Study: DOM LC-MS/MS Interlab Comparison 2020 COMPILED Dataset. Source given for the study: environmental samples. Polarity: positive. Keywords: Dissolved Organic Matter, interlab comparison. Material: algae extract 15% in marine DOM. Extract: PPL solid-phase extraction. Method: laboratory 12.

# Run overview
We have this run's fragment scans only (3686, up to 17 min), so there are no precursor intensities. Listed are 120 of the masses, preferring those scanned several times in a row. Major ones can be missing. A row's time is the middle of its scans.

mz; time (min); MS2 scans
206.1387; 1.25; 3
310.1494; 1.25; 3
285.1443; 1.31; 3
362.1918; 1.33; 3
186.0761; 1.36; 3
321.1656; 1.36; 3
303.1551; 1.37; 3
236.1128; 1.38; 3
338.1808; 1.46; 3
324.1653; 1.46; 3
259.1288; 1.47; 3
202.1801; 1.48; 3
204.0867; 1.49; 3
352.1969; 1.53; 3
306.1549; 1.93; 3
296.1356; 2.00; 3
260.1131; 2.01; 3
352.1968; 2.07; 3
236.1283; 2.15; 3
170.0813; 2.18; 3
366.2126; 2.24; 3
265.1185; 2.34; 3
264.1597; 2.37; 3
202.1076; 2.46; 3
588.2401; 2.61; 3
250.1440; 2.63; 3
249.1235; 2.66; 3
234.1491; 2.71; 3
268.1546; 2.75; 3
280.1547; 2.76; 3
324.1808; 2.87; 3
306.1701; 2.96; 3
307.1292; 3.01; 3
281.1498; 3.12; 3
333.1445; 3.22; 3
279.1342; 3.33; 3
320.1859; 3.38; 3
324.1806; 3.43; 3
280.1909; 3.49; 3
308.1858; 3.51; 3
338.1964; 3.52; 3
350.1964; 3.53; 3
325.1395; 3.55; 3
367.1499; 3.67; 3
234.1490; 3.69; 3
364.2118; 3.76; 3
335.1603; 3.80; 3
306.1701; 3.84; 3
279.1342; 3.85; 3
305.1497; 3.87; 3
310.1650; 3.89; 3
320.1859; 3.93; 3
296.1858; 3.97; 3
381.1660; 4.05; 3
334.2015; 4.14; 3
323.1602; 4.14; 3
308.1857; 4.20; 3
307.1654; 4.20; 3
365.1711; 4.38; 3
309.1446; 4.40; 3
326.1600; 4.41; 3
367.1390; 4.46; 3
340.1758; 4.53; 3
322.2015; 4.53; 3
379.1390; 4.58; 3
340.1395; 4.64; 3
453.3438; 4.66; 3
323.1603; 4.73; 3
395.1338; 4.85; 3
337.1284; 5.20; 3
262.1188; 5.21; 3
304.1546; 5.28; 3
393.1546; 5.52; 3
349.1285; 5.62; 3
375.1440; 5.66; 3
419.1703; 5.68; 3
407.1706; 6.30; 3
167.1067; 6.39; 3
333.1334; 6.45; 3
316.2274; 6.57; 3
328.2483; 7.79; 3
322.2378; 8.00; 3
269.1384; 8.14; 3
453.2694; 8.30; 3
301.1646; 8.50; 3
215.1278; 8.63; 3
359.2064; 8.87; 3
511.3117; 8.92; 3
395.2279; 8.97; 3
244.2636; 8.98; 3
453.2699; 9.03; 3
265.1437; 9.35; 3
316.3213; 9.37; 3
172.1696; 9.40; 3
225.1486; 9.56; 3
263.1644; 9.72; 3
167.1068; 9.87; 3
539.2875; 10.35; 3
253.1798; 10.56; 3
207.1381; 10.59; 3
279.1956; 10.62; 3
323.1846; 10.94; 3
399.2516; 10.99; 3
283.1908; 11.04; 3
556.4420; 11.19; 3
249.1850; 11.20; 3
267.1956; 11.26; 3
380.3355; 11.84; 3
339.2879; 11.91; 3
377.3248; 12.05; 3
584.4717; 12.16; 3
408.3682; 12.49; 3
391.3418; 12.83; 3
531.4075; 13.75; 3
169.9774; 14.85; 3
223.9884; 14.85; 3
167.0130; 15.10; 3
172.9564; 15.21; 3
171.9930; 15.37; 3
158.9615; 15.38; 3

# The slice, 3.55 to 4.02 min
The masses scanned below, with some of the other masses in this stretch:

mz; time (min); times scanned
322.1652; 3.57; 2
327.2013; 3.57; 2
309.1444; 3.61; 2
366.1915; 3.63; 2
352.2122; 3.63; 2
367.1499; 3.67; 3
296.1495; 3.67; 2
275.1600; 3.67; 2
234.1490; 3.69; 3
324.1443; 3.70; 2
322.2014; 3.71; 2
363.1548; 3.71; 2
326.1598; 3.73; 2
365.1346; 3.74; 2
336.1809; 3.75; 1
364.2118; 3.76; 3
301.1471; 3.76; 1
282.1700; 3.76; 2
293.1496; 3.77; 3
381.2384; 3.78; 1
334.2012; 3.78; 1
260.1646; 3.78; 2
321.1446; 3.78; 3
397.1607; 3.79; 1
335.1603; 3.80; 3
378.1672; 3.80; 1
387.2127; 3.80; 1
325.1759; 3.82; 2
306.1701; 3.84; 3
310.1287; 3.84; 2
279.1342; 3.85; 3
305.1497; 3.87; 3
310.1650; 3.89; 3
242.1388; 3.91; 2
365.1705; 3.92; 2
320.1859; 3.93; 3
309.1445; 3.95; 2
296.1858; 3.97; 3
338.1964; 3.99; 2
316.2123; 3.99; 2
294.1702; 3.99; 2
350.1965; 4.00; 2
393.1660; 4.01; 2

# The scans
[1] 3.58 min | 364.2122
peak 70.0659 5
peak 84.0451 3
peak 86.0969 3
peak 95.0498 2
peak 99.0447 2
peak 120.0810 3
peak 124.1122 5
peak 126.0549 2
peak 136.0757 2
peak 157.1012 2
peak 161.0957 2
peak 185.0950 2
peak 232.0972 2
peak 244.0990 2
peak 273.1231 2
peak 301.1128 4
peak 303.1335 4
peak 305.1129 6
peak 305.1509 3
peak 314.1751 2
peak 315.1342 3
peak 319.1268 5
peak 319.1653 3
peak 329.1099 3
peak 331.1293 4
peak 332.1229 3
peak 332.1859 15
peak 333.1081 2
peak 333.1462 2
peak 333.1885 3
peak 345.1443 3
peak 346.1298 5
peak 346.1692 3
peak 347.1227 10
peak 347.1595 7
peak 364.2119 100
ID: Best ion formula, uncertain: C20H30NO5+.

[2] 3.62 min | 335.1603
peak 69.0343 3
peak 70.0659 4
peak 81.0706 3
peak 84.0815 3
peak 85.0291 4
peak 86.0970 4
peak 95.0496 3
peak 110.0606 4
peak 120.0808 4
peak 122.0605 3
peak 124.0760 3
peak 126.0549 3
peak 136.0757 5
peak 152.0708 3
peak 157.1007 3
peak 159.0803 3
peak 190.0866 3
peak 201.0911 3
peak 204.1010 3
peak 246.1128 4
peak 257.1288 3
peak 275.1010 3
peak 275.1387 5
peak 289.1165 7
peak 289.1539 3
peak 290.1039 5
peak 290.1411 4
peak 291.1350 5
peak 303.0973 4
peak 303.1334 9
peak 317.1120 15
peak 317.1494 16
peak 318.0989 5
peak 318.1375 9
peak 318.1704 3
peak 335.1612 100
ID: Best ion formula, uncertain: C17H23N2O5+.
Annotated peaks: 335.1612 C17H23N2O5+ (precursor); 317.1494 C17H21N2O4+; 291.1350 C15H19N2O4+; 290.1039 C15H16NO5+; 257.1288 C15H17N2O2+; 246.1128 C14H16NO3+; 201.0911 C13H13O2+; 190.0866 C11H12NO2+; 159.0803 C11H11O+; 157.1007 C12H13+; 152.0708 C8H10NO2+; 136.0757 C8H10NO+; 126.0549 C6H8NO2+; 124.0760 C7H10NO+; 122.0605 C7H8NO+; 120.0808 C8H10N+; 110.0606 C6H8NO+; 95.0496 C6H7O+; 86.0970 C5H12N+; 85.0291 C4H5O2+; 84.0815 C5H10N+; 81.0706 C6H9+; 70.0659 C4H8N+; 69.0343 C4H5O+

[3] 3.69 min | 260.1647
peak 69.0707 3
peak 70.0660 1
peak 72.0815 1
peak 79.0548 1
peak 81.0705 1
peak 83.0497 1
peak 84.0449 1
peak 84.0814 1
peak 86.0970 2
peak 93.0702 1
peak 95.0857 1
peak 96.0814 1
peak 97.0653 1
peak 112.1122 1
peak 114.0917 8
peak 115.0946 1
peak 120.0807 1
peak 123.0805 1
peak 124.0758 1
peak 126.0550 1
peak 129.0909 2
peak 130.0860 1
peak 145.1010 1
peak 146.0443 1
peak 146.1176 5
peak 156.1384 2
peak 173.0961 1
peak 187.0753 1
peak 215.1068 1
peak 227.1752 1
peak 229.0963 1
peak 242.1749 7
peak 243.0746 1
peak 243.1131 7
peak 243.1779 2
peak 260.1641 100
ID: The ion is C16H22NO2+. This scan alone may not settle the call.
Annotated peaks: 260.1641 C16H22NO2+ (precursor); 215.1068 C14H15O2+; 187.0753 C12H11O2+; 173.0961 C12H13O+; 156.1384 C9H18NO+; 146.1176 C7H16NO2+; 145.1010 C11H13+; 130.0860 C6H12NO2+; 129.0909 C7H13O2+; 126.0550 C6H8NO2+; 124.0758 C7H10NO+; 120.0807 C8H10N+; 114.0917 C6H12NO+; 112.1122 C7H14N+; 97.0653 C6H9O+; 96.0814 C6H10N+; 95.0857 C7H11+; 93.0702 C7H9+; 86.0970 C5H12N+; 84.0814 C5H10N+; 84.0449 C4H6NO+; 83.0497 C5H7O+; 81.0705 C6H9+; 79.0548 C6H7+; 72.0815 C4H10N+; 70.0660 C4H8N+; 69.0707 C5H9+

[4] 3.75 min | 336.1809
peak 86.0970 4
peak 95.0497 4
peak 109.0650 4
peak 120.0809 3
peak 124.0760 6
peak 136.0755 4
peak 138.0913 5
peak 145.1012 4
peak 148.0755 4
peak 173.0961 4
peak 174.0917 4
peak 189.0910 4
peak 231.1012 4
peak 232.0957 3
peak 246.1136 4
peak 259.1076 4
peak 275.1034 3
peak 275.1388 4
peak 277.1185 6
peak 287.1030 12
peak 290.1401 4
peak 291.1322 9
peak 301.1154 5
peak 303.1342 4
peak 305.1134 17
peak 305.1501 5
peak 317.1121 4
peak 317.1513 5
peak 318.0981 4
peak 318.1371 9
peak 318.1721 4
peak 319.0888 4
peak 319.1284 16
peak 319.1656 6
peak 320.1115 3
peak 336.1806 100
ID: Best ion formula, uncertain: C18H26NO5+. The call may need more than this one scan.

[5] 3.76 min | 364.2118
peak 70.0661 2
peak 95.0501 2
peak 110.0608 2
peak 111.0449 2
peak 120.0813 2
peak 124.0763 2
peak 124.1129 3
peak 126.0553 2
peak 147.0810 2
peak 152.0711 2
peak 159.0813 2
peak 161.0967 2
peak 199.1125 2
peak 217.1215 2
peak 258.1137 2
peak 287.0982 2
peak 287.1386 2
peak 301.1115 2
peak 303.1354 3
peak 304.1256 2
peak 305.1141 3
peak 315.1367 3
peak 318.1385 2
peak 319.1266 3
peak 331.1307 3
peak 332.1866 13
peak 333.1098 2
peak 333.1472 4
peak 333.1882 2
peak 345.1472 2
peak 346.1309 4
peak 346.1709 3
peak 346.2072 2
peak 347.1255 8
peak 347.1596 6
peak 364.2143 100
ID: Best ion formula, uncertain: C20H30NO5+. This scan alone may not settle the call.

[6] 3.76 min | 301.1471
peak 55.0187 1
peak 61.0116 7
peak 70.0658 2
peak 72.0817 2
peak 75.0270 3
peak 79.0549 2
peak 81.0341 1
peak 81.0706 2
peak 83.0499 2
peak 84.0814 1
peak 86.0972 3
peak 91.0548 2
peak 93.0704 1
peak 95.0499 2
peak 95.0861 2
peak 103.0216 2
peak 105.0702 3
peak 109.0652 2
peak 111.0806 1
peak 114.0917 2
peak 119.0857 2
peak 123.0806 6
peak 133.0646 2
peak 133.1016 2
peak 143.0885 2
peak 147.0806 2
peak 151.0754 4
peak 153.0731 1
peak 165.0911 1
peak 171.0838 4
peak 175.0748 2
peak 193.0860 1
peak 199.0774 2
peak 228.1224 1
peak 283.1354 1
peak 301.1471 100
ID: The ion at 151.0754 would be the monomer if this is a proton-bound dimer. By mass alone: 119.0857 C9H11+, 114.0917 C6H12NO+, 111.0806 C7H11O+, 109.0652 C7H9O+, 105.0702 C8H9+, 95.0861 C7H11+, 95.0499 C6H7O+, 93.0704 C7H9+, 91.0548 C7H7+, 86.0972 C5H12N+, 84.0814 C5H10N+, 83.0499 C5H7O+, 81.0706 C6H9+, 81.0341 C5H5O+, 79.0549 C6H7+, 72.0817 C4H10N+, 70.0658 C4H8N+. Commonly read as 91.0548 (benzyl or tropylium), 86.0972 (leucine or isoleucine immonium), 84.0814 (lysine or pipecolate immonium), though other structures fit. No formula scored well. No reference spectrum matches.

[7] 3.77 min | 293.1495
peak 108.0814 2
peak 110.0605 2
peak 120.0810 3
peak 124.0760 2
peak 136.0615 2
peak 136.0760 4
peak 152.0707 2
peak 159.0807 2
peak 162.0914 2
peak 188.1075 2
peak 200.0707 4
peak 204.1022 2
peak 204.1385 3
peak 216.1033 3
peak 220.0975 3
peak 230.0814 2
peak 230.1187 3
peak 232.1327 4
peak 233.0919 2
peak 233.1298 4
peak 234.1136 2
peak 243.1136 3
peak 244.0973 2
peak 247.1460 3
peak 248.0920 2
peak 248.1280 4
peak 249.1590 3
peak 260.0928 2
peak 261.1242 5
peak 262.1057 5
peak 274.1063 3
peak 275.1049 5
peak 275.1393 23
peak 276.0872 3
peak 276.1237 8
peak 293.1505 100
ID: The ion is C15H21N2O4+.
Annotated peaks: 293.1505 C15H21N2O4+ (precursor); 276.1237 C15H18NO4+; 275.1393 C15H19N2O3+; 261.1242 C14H17N2O3+; 248.1280 C14H18NO3+; 248.0920 C13H14NO4+; 244.0973 C14H14NO3+; 243.1136 C14H15N2O2+; 234.1136 C13H16NO3+; 233.1298 C13H17N2O2+; 233.0919 C12H13N2O3+; 230.1187 C14H16NO2+; 230.0814 C13H12NO3+; 220.0975 C12H14NO3+; 216.1033 C13H14NO2+; 204.1385 C13H18NO+; 204.1022 C12H14NO2+; 200.0707 C12H10NO2+; 188.1075 C12H14NO+; 162.0914 C10H12NO+; 159.0807 C11H11O+; 152.0707 C8H10NO2+; 136.0760 C8H10NO+; 136.0615 C4H10NO4+; 124.0760 C7H10NO+; 120.0810 C8H10N+; 110.0605 C6H8NO+; 108.0814 C7H10N+

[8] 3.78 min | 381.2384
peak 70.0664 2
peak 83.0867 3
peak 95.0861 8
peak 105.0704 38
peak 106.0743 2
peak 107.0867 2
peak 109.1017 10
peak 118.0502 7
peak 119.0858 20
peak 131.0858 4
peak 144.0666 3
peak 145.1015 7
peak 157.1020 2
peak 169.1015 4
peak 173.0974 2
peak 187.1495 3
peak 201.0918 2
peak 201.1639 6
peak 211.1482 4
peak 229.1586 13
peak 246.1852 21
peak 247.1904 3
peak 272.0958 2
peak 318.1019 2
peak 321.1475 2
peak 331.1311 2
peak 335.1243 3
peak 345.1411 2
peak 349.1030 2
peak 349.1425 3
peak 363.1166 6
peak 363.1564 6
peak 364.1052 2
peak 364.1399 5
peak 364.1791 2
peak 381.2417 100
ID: Best ion formula, uncertain: C20H33N2O5+. Another ion of the same compound would help confirm this.
Annotated peaks: 381.2417 C20H33N2O5+ (precursor); 246.1852 C16H24NO+; 229.1586 C16H21O+; 201.1639 C15H21+; 201.0918 C13H13O2+; 187.1495 C14H19+; 173.0974 C12H13O+; 169.1015 C13H13+; 157.1020 C12H13+; 145.1015 C11H13+; 144.0666 C6H10NO3+; 131.0858 C10H11+; 119.0858 C9H11+; 118.0502 C4H8NO3+; 109.1017 C8H13+; 107.0867 C8H11+; 105.0704 C8H9+; 95.0861 C7H11+; 83.0867 C6H11+

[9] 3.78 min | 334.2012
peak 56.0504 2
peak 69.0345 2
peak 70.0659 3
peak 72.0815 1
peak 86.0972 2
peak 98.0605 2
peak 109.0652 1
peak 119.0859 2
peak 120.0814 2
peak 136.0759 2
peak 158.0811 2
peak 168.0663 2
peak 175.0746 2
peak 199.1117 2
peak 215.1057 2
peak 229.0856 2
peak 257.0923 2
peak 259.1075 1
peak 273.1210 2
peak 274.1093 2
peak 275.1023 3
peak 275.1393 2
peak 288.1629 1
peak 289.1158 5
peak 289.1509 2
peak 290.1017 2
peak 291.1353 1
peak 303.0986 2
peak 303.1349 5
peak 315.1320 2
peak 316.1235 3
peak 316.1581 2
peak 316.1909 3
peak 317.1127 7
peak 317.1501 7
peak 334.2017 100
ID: Best ion formula, uncertain: C19H28NO4+.

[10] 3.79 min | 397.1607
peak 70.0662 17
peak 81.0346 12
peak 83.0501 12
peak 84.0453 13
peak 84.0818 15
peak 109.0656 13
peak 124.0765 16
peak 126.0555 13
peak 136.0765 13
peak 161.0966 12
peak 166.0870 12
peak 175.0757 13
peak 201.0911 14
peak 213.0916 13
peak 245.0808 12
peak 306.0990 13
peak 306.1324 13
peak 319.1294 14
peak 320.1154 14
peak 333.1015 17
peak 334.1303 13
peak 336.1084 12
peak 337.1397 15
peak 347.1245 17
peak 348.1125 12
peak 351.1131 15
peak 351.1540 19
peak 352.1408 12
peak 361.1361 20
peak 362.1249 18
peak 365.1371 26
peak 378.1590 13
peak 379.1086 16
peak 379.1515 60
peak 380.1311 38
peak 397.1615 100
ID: Mass differences fit H2O to 379.1515, H2O + NH3 to 362.1249, C2H4O2 to 337.1397, C3H9NO2 to 306.0990. By mass alone: 166.0870 C9H12NO2+, 136.0765 C8H10NO+, 126.0555 C6H8NO2+, 124.0765 C7H10NO+, 109.0656 C7H9O+, 84.0453 C4H6NO+, 83.0501 C5H7O+. Commonly read as 136.0765 (tyrosine immonium), 84.0453 (glutamate or glutamine fragment), though other structures fit. No formula scored well. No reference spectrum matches.

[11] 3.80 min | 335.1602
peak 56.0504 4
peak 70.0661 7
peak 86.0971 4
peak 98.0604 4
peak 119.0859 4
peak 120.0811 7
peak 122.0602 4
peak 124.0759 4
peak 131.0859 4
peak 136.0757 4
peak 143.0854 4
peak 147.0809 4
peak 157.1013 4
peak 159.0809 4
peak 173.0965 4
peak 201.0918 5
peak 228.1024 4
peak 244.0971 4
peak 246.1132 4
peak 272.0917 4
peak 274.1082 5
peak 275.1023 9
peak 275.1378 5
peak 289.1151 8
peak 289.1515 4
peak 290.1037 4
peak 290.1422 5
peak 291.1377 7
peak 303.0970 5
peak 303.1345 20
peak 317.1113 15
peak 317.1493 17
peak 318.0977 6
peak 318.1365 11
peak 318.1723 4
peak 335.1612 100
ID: Best ion formula, uncertain: C17H23N2O5+.
Annotated peaks: 335.1612 C17H23N2O5+ (precursor); 317.1493 C17H21N2O4+; 303.1345 C16H19N2O4+; 290.1037 C15H16NO5+; 274.1082 C15H16NO4+; 272.0917 C15H14NO4+; 246.1132 C14H16NO3+; 244.0971 C14H14NO3+; 228.1024 C14H14NO2+; 201.0918 C13H13O2+; 173.0965 C12H13O+; 159.0809 C11H11O+; 157.1013 C12H13+; 147.0809 C10H11O+; 143.0854 C11H11+; 136.0757 C8H10NO+; 131.0859 C10H11+; 124.0759 C7H10NO+; 122.0602 C7H8NO+; 120.0811 C8H10N+; 119.0859 C9H11+; 98.0604 C5H8NO+; 86.0971 C5H12N+; 70.0661 C4H8N+; 56.0504 C3H6N+

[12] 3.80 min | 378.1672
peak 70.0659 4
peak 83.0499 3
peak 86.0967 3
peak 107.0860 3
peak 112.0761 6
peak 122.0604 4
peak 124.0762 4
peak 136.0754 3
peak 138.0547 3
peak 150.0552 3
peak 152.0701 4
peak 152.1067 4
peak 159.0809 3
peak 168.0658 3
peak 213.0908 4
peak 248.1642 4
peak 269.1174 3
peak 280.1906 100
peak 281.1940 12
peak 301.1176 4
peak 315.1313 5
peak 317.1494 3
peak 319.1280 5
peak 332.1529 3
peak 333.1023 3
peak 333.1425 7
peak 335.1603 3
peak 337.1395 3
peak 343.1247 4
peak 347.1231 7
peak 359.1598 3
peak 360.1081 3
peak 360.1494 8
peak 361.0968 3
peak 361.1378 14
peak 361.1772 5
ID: Mass differences fit H3PO4 to 280.1906. By mass alone: 112.0761 C6H10NO+. No formula scored well. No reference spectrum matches.

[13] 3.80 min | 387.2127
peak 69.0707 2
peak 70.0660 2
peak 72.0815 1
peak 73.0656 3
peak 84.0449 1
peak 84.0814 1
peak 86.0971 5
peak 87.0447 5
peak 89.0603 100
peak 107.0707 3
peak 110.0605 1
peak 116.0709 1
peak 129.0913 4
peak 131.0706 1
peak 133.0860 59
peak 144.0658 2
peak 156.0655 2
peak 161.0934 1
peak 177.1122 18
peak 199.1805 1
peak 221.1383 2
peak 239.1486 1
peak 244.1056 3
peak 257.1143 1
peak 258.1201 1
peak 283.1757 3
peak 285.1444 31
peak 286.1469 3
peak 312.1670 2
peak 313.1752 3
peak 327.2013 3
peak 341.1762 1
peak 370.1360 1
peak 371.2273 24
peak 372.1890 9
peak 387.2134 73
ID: By mass alone: 89.0603 C4H9O2+, 87.0447 C4H7O2+, 86.0971 C5H12N+. Commonly read as 89.0603 (polyethylene glycol unit), though other structures fit. Ranked ion formulas (unconfirmed): C18H31N2O7+, score 0.43. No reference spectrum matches.

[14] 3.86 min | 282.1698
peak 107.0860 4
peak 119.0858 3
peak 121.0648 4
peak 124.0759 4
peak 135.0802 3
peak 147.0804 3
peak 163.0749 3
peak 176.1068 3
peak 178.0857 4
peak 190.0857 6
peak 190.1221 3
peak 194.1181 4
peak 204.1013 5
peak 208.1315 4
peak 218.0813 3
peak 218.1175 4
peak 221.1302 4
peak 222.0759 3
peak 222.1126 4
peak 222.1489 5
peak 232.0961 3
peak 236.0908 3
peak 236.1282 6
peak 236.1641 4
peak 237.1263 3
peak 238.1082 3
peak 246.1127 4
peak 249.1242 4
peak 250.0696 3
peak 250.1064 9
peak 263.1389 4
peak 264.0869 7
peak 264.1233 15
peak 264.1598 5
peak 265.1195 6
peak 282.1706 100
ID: Ion C15H24NO4+, likely [M+H]+ of C15H23NO4; structure open.

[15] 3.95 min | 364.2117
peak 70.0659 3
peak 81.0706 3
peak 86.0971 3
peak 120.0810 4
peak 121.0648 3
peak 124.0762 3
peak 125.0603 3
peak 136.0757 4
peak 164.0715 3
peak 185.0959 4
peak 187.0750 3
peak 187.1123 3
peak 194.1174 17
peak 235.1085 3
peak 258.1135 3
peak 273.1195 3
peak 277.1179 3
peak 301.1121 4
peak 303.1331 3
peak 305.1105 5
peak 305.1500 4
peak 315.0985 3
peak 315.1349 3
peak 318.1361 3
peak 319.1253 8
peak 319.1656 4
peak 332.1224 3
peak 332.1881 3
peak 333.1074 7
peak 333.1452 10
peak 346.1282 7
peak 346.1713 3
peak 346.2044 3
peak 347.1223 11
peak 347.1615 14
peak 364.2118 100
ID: Best ion formula, uncertain: C20H30NO5+. This scan alone may not settle the call.

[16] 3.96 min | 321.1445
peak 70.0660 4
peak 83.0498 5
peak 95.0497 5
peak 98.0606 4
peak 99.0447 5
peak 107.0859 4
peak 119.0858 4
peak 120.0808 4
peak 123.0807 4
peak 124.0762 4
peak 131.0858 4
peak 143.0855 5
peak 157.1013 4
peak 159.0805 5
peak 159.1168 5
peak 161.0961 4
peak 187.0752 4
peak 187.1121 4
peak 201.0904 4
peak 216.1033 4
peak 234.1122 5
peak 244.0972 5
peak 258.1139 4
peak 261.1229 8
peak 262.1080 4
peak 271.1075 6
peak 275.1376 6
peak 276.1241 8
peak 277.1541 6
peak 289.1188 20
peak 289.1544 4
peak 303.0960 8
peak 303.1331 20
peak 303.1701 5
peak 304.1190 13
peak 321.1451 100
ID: The ion is C16H21N2O5+.
Annotated peaks: 321.1451 C16H21N2O5+ (precursor); 304.1190 C16H18NO5+; 289.1188 C15H17N2O4+; 276.1241 C15H18NO4+; 262.1080 C14H16NO4+; 258.1139 C15H16NO3+; 244.0972 C14H14NO3+; 216.1033 C13H14NO2+; 187.1121 C13H15O+; 187.0752 C12H11O2+; 161.0961 C11H13O+; 159.1168 C12H15+; 159.0805 C11H11O+; 157.1013 C12H13+; 143.0855 C11H11+; 131.0858 C10H11+; 124.0762 C7H10NO+; 120.0808 C8H10N+; 119.0858 C9H11+; 107.0859 C8H11+; 99.0447 C5H7O2+; 98.0606 C5H8NO+; 95.0497 C6H7O+; 83.0498 C5H7O+; 70.0660 C4H8N+
Candidates for C16H22N2O6 [M+H-H2O]+, with the chance of each: Pyriferine b, C=C1CCC(OC)C(=O)C1=C(O)C1(C)NC(=O)CCC(N)C(=O)O1, p=0.12; other, p=0.88

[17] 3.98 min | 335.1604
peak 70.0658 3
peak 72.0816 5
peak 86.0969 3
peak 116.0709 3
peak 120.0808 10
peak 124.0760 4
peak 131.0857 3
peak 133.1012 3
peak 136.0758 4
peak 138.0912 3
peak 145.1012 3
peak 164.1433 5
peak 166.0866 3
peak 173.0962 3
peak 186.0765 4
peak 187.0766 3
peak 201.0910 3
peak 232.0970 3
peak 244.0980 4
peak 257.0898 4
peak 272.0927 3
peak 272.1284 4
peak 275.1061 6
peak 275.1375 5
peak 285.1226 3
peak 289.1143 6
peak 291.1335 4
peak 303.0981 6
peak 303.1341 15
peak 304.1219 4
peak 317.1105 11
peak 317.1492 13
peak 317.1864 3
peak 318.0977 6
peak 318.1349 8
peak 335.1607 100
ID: The ion is C17H23N2O5+.
Annotated peaks: 335.1607 C17H23N2O5+ (precursor); 318.1349 C17H20NO5+; 303.1341 C16H19N2O4+; 272.1284 C16H18NO3+; 272.0927 C15H14NO4+; 244.0980 C14H14NO3+; 232.0970 C13H14NO3+; 201.0910 C13H13O2+; 187.0766 C12H11O2+; 186.0765 C8H12NO4+; 173.0962 C12H13O+; 166.0866 C9H12NO2+; 164.1433 C11H18N+; 145.1012 C11H13+; 138.0912 C8H12NO+; 136.0758 C8H10NO+; 131.0857 C10H11+; 124.0760 C7H10NO+; 120.0808 C8H10N+; 116.0709 C5H10NO2+; 86.0969 C5H12N+; 72.0816 C4H10N+; 70.0658 C4H8N+

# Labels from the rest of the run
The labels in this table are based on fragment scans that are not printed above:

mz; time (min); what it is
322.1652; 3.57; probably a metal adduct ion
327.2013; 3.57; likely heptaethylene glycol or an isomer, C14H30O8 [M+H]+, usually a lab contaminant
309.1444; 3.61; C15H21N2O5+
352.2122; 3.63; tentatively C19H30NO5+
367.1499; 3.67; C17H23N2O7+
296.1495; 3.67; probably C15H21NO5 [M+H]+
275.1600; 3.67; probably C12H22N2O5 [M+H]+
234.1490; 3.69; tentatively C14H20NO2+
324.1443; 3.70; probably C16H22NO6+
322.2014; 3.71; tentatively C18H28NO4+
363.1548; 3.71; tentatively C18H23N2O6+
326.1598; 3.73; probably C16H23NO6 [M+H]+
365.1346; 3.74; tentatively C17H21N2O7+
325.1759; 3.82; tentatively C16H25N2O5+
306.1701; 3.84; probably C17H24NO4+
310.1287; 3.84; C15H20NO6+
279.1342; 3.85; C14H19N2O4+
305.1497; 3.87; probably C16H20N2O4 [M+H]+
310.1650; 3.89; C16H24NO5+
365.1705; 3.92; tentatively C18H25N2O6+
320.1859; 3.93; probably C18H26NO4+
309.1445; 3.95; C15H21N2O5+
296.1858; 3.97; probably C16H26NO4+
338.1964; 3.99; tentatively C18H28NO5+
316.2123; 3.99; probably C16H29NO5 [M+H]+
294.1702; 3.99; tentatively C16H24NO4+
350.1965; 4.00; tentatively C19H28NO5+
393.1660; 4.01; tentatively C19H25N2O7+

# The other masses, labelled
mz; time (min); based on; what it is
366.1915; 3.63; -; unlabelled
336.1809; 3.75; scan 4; tentatively C18H26NO5+
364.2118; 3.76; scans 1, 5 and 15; tentatively C20H30NO5+
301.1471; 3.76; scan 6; unlabelled
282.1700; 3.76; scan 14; probably C15H23NO4 [M+H]+
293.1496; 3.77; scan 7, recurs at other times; C15H21N2O4+ (perhaps background, or a peak's tail)
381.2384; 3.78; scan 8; tentatively C20H33N2O5+
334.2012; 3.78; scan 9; tentatively C19H28NO4+
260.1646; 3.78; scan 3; probably C16H22NO2+
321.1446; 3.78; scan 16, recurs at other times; C16H21N2O5+ (perhaps background, or a peak's tail)
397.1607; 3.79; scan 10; unlabelled
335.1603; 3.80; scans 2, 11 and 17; tentatively C17H23N2O5+
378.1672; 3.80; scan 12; unlabelled
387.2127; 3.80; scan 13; unlabelled
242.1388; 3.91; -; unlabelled